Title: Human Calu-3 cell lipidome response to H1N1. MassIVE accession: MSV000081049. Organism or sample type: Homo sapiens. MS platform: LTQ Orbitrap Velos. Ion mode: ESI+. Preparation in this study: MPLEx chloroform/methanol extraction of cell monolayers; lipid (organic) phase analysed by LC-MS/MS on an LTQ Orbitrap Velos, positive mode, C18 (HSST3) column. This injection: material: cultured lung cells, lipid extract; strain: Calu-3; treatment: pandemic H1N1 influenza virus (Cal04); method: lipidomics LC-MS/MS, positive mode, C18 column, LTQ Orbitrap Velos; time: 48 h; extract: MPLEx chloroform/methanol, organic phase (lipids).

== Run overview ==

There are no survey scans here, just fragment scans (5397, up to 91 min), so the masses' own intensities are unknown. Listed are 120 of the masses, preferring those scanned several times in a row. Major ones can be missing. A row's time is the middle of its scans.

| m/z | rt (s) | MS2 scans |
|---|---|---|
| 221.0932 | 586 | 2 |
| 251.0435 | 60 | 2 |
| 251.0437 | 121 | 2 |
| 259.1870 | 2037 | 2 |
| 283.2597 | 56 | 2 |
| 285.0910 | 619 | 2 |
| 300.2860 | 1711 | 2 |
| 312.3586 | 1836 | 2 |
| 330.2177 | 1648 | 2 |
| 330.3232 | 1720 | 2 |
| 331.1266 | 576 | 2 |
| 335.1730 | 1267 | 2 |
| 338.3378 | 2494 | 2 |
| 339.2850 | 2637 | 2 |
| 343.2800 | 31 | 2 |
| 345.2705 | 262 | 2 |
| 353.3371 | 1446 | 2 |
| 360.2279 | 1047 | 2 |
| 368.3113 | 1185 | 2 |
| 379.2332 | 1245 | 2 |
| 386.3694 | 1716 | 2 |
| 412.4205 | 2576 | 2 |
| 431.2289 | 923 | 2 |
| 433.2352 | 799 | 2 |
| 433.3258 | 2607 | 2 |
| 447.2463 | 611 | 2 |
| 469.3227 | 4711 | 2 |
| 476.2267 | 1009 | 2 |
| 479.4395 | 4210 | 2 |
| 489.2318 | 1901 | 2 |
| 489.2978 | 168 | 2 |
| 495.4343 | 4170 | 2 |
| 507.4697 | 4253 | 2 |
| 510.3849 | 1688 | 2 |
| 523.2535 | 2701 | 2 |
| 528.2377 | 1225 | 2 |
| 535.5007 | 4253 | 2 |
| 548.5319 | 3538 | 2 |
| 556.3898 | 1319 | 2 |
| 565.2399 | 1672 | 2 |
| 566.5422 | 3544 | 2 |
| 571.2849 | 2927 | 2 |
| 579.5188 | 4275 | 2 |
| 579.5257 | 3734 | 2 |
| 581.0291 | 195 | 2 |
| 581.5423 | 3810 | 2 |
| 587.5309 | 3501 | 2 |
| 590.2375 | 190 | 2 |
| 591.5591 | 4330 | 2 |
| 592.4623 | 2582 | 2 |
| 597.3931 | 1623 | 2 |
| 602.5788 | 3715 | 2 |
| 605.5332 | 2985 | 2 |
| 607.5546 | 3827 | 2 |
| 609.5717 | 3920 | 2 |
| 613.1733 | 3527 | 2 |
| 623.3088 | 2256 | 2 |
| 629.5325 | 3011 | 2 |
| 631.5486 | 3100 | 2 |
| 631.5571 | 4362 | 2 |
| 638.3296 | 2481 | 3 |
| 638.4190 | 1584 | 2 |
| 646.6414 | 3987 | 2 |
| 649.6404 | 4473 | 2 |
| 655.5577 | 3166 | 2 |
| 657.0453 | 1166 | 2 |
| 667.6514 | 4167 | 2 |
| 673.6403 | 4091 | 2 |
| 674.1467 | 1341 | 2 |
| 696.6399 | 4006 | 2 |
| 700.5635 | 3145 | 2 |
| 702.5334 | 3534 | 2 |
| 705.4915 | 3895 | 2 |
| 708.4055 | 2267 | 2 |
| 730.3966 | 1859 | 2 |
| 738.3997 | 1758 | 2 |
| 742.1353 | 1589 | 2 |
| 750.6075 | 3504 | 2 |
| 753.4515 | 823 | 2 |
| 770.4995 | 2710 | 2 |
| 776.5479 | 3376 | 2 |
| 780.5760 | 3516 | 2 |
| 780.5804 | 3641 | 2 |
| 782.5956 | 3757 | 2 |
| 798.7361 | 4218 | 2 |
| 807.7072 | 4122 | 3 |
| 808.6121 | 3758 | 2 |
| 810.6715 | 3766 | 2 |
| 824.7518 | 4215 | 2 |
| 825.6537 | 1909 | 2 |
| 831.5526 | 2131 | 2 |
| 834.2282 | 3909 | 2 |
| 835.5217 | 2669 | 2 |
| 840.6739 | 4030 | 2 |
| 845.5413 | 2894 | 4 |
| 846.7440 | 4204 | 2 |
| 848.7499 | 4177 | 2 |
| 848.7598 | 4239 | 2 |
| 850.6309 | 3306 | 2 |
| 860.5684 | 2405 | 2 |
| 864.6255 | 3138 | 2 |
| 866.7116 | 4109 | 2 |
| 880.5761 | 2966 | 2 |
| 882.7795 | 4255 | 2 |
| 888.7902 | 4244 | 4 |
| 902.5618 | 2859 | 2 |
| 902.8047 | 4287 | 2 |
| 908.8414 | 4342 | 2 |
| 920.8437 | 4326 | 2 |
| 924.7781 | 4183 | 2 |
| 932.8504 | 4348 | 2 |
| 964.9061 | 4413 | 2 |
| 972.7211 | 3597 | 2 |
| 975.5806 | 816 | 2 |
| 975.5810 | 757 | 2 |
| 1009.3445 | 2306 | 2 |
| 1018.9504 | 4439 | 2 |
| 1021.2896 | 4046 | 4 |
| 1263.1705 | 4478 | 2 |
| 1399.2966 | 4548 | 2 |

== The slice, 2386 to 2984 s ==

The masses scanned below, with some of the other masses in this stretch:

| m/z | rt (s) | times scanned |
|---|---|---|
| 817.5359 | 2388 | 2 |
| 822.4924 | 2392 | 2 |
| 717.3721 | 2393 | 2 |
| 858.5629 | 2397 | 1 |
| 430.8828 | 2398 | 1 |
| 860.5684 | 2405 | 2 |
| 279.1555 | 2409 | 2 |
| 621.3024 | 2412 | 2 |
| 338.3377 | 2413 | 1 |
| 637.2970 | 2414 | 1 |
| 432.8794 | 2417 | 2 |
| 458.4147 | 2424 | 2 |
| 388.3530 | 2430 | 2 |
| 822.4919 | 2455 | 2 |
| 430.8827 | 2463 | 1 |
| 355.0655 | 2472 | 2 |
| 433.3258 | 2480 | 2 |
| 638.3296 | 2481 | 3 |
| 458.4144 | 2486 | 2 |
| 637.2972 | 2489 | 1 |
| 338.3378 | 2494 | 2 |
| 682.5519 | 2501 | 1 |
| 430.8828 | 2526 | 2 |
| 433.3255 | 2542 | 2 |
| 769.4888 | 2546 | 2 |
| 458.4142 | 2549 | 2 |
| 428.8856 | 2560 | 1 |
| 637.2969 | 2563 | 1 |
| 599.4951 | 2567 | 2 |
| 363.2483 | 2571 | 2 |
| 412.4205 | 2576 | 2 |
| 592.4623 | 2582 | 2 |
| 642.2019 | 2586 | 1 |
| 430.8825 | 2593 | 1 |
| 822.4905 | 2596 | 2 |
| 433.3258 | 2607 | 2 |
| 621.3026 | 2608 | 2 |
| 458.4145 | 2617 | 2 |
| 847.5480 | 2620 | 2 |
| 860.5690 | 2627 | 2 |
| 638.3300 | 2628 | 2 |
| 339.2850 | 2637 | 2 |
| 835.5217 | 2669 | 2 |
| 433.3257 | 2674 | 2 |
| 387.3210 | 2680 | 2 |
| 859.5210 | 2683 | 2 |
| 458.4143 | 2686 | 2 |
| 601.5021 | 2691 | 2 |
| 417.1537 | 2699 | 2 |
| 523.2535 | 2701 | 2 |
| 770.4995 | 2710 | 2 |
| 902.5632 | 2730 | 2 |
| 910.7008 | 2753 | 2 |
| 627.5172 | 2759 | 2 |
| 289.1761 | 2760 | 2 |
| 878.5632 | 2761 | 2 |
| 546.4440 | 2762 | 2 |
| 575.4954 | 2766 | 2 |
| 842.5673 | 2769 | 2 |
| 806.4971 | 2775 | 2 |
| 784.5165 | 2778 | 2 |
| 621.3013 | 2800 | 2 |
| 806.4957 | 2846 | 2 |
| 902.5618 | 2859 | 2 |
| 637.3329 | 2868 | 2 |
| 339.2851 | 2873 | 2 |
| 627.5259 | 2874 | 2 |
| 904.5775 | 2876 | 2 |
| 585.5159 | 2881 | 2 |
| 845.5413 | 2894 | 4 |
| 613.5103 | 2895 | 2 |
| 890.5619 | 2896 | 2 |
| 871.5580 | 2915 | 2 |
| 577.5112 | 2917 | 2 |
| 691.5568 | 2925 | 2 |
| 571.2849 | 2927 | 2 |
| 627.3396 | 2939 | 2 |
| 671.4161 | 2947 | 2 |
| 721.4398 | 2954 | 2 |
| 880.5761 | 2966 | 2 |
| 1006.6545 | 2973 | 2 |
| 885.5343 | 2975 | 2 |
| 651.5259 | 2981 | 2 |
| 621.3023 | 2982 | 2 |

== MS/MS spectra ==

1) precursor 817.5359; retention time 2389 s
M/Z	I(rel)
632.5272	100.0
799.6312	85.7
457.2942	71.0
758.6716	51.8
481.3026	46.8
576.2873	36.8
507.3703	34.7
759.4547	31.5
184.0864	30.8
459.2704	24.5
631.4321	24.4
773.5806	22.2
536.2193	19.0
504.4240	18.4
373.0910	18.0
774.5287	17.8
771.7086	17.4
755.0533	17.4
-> A weak lead: PC 34:5;O3, C42H74NO11P, [M+NH4]+. A better scan would help confirm this.
Peak assignments:
  457.2942: C21H46O8P+
  504.4240: C28H58NO6+
  632.5272: C39H70NO5+ (loss of C3H8NO6P)
  759.4547: C38H68N2O11P+ (loss of C4H10)
  774.5287: C41H77NO10P+ (loss of HNCO)

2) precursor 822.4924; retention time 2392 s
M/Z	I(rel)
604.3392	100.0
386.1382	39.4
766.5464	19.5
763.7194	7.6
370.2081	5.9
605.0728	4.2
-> A weak lead: PC 34:5;O3, C42H74NO11P, [M+Na]+. Another ion of the same compound would help confirm this.
Peak assignments:
  604.3392: C31H52NNaO7P+

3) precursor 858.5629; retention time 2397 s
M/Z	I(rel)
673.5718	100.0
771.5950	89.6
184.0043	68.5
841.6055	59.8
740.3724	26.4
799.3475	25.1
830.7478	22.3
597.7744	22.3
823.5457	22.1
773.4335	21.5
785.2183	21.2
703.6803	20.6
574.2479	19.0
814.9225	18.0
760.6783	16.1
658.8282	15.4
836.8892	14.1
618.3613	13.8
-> Tentative composition C44H81N3O11P+. Another ion of the same compound would help confirm this.

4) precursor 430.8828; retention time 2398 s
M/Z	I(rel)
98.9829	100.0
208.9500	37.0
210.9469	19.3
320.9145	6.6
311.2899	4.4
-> Likely inorganic or metal-containing ion.

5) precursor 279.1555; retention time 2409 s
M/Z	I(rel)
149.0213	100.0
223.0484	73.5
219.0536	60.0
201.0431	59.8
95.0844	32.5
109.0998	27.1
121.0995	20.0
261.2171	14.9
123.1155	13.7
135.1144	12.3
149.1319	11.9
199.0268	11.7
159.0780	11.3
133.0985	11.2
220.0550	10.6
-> Precursor loses C6H10O4 to 133.0985. Small ions: 149.1319 C11H17+. Formula: undetermined. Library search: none.

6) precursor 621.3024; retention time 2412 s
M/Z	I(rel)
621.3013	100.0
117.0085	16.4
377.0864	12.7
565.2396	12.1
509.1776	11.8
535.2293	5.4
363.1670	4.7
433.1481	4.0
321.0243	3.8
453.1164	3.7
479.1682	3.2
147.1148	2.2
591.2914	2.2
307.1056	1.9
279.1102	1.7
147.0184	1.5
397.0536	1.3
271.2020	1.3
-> Precursor loses CH2O to 591.2914, C4H8 to 565.2396. Candidate ion formulas, none certain: C31H45N2O11+, score 0.11. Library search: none.

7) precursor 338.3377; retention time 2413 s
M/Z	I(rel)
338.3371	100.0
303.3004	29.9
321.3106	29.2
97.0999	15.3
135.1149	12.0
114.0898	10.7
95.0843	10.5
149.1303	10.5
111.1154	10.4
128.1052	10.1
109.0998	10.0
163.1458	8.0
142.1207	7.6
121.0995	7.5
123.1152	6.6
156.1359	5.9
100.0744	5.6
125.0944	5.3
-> Precursor loses NH3 to 321.3106, H2O + NH3 to 303.3004. Formula: undetermined. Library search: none.

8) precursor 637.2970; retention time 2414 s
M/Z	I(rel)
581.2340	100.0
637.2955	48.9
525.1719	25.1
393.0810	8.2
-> Precursor loses C4H8 to 581.2340. Candidate ion formulas, none certain: C34H46NaO10+, score 0.31. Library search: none.

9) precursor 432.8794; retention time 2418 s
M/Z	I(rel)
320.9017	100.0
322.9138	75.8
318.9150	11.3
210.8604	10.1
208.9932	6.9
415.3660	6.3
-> Likely inorganic or metal-containing ion.

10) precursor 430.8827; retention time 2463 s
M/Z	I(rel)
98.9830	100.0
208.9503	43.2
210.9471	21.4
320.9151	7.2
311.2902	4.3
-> Likely inorganic or metal-containing ion.

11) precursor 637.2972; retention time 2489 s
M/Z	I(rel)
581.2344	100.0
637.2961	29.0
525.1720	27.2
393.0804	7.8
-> Precursor loses C4H8 to 581.2344. Candidate ion formulas, none certain: C34H46NaO10+, score 0.14; C31H45N2O12+, score 0.12. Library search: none.

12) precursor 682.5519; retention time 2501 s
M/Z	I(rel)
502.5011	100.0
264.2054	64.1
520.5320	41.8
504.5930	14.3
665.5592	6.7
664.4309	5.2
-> Likely inorganic or metal-containing ion. A better scan would help confirm this.

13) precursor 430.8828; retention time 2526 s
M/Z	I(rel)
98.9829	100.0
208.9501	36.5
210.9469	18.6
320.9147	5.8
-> Likely inorganic or metal-containing ion.

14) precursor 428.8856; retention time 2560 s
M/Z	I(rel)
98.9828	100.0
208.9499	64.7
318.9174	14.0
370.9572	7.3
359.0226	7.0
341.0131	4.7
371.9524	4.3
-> Likely inorganic or metal-containing ion.

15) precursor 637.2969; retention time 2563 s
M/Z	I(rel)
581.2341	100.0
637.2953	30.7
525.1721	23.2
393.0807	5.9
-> Precursor loses C4H8 to 581.2341. Candidate ion formulas, none certain: C31H45N2O12+, score 0.18. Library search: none.

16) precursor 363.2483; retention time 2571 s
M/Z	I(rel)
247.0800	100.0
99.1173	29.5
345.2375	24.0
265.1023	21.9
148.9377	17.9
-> Precursor loses H2O to 345.2375. Small ions: 99.1173 C7H15+. Formula: undetermined. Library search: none.

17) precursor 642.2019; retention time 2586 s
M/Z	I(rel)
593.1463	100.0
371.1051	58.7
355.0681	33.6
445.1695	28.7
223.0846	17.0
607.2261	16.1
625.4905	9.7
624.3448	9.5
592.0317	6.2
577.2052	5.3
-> Tentative composition C28H36NO16+.
Peak assignments:
  223.0846: C11H13NO4+•
  355.0681: C18H13NO7+•
  445.1695: C20H29O11+ (loss of C8H7NO5)

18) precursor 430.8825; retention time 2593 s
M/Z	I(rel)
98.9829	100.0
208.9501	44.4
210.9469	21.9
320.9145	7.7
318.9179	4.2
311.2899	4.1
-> Likely inorganic or metal-containing ion.

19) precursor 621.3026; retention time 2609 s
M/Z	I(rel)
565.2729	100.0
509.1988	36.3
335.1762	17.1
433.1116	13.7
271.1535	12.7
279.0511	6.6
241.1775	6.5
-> Candidate ion formulas, none certain: C31H45N2O11+, score 0.10. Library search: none.

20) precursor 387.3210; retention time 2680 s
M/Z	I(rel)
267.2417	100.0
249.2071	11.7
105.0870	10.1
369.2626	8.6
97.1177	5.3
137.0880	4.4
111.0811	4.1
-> Candidate ion formulas, none certain: C21H43N2O4+, score 0.52. If right, neutral C21H42N2O4, [M+H]+. Under C21H43N2O4+: fragments: 267.2417 C16H31N2O+, 249.2071 C13H29O4+, 111.0811 C7H11O+. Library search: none.

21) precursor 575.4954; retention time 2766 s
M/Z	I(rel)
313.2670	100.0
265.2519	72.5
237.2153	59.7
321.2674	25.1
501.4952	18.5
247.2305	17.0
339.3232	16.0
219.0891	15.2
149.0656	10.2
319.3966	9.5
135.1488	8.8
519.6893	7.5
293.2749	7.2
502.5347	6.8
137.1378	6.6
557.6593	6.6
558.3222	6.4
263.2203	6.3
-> Precursor loses C2H2O3 to 501.4952. Formula: undetermined. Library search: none.

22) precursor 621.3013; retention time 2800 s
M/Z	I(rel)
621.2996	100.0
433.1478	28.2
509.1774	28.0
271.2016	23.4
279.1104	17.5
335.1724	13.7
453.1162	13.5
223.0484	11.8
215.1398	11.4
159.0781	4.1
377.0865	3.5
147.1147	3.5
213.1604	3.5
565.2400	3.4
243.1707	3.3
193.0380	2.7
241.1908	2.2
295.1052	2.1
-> Precursor loses C4H8 to 565.2400. Candidate ion formulas, none certain: C31H45N2O11+, score 0.11. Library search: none.

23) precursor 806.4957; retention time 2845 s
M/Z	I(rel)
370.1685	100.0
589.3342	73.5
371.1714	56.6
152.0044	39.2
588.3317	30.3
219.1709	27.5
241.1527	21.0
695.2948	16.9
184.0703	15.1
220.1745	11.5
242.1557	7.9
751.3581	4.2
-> Tentative composition C42H74NNaO10P+. Another ion of the same compound would help confirm this.

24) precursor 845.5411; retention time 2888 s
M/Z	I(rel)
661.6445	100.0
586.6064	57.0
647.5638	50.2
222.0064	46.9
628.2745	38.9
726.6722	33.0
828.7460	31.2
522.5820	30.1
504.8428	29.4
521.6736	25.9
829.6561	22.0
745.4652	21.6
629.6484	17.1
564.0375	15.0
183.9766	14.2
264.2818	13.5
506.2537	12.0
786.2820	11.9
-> Tentative composition C48H77O12+. Much of the strong signal is not assigned to this ion.

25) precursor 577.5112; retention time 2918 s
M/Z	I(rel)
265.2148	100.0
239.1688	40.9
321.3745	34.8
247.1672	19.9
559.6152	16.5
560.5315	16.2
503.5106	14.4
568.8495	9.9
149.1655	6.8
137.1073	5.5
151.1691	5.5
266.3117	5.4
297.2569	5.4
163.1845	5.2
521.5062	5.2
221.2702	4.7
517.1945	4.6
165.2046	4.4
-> Precursor loses C2H2O3 to 503.5106. Small ions: 137.1073 C8H13N2+. Formula: undetermined. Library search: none.

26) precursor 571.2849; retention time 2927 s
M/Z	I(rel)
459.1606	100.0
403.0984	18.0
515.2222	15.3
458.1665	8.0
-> Precursor loses C4H8 to 515.2222. Candidate ion formulas, none certain: C27H43N2O11+, score 0.17. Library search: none.

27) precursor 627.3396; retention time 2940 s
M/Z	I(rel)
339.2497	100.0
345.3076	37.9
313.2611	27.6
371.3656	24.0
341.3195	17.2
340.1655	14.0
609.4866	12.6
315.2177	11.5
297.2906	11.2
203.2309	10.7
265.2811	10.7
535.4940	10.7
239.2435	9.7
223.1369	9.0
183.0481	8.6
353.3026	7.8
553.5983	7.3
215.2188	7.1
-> Formula: undetermined. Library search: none.

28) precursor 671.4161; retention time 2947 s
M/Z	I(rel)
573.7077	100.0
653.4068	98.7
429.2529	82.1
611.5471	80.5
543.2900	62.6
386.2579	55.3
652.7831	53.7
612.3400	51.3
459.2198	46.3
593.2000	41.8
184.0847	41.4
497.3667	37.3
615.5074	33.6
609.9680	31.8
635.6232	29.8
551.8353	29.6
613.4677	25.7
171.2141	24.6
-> Precursor loses H2O to 653.4068, C3H9N to 612.3400. Formula: undetermined. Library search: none.

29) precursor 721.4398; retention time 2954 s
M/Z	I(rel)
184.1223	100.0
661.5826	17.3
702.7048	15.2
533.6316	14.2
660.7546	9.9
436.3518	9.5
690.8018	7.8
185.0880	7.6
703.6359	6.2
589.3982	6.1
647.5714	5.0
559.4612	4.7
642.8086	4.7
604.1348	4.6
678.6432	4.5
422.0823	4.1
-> Tentative composition C40H62N2NaO8+. A better scan would help confirm this.
Peak assignments:
  589.3982: C35H54N2NaO4+ (loss of C5H8O4)

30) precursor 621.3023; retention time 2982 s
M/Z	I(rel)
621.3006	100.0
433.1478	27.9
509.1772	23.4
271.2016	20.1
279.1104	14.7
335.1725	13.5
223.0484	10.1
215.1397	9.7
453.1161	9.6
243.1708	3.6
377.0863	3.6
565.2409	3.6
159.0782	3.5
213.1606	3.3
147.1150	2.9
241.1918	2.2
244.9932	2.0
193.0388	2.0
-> Precursor loses C4H8 to 565.2409. Candidate ion formulas, none certain: C31H45N2O11+, score 0.09. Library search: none.

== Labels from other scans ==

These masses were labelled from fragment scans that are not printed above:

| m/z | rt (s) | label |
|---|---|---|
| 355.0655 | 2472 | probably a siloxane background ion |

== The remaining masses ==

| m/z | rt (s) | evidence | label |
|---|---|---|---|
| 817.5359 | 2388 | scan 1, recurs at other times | tentatively PC 34:5;O3, C42H74NO11P [M+NH4]+ (perhaps background, or a peak's tail) |
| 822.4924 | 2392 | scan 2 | tentatively PC 34:5;O3, C42H74NO11P [M+Na]+ |
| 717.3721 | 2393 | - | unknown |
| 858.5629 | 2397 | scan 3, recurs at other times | tentatively C44H81N3O11P+ (perhaps background, or a peak's tail) |
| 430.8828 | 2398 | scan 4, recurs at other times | probably an inorganic or metal-containing ion (perhaps background, or a peak's tail) |
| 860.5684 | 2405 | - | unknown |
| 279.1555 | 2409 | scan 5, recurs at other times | unknown (perhaps background, or a peak's tail) |
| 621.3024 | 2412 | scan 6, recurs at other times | unknown (perhaps background, or a peak's tail) |
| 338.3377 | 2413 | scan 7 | unknown |
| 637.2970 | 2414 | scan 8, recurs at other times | unknown (perhaps background, or a peak's tail) |
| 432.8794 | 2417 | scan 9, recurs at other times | probably an inorganic or metal-containing ion (perhaps background, or a peak's tail) |
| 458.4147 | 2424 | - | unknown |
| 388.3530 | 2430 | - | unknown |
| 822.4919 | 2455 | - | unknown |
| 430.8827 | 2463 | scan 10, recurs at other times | probably an inorganic or metal-containing ion (perhaps background, or a peak's tail) |
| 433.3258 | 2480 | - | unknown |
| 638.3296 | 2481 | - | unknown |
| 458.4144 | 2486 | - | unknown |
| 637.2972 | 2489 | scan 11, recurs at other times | unknown (perhaps background, or a peak's tail) |
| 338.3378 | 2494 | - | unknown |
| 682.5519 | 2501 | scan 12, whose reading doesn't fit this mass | unknown |
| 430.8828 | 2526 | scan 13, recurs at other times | probably an inorganic or metal-containing ion (perhaps background, or a peak's tail) |
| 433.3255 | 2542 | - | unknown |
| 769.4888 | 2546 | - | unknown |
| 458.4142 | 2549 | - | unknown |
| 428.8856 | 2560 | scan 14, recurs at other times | probably an inorganic or metal-containing ion (perhaps background, or a peak's tail) |
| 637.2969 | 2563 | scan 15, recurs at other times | unknown (perhaps background, or a peak's tail) |
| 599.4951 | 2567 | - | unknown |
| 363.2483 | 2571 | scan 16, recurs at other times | unknown (perhaps background, or a peak's tail) |
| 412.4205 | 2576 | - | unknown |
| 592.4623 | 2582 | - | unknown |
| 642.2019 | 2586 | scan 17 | tentatively C28H36NO16+ |
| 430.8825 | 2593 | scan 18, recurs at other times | probably an inorganic or metal-containing ion (perhaps background, or a peak's tail) |
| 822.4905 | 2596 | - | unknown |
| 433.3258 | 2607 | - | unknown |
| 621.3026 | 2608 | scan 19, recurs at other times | unknown (perhaps background, or a peak's tail) |
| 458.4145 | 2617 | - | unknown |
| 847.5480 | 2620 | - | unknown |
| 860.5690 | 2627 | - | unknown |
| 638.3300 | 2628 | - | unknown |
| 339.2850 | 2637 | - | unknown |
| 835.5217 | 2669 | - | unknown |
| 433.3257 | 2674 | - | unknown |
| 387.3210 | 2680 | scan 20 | unknown |
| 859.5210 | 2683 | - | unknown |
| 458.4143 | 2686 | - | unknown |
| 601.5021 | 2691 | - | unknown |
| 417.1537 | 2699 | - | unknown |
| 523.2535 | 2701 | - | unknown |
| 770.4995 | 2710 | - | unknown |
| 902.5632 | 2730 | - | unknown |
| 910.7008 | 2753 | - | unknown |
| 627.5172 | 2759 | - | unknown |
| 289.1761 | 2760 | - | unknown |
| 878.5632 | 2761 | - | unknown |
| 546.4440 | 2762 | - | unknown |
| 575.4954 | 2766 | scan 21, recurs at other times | unknown (perhaps background, or a peak's tail) |
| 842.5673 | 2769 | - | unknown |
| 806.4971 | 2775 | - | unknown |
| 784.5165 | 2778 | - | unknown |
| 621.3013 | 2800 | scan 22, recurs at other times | unknown (perhaps background, or a peak's tail) |
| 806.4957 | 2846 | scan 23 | tentatively C42H74NNaO10P+ |
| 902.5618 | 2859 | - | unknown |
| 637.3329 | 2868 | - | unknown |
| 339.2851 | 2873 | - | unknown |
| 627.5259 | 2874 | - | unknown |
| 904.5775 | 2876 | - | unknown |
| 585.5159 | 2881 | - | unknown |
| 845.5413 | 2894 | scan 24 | tentatively C48H77O12+ (the spectrum may be mixed) |
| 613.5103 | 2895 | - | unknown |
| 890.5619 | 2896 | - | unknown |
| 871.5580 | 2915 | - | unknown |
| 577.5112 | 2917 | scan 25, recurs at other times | unknown (perhaps background, or a peak's tail) |
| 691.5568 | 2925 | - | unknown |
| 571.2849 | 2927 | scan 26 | unknown |
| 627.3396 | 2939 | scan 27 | unknown |
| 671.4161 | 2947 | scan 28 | unknown |
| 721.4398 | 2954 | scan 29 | tentatively C40H62N2NaO8+ |
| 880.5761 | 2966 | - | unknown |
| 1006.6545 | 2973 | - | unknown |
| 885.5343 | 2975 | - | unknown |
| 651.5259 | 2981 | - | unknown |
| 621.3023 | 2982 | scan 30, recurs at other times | unknown (perhaps background, or a peak's tail) |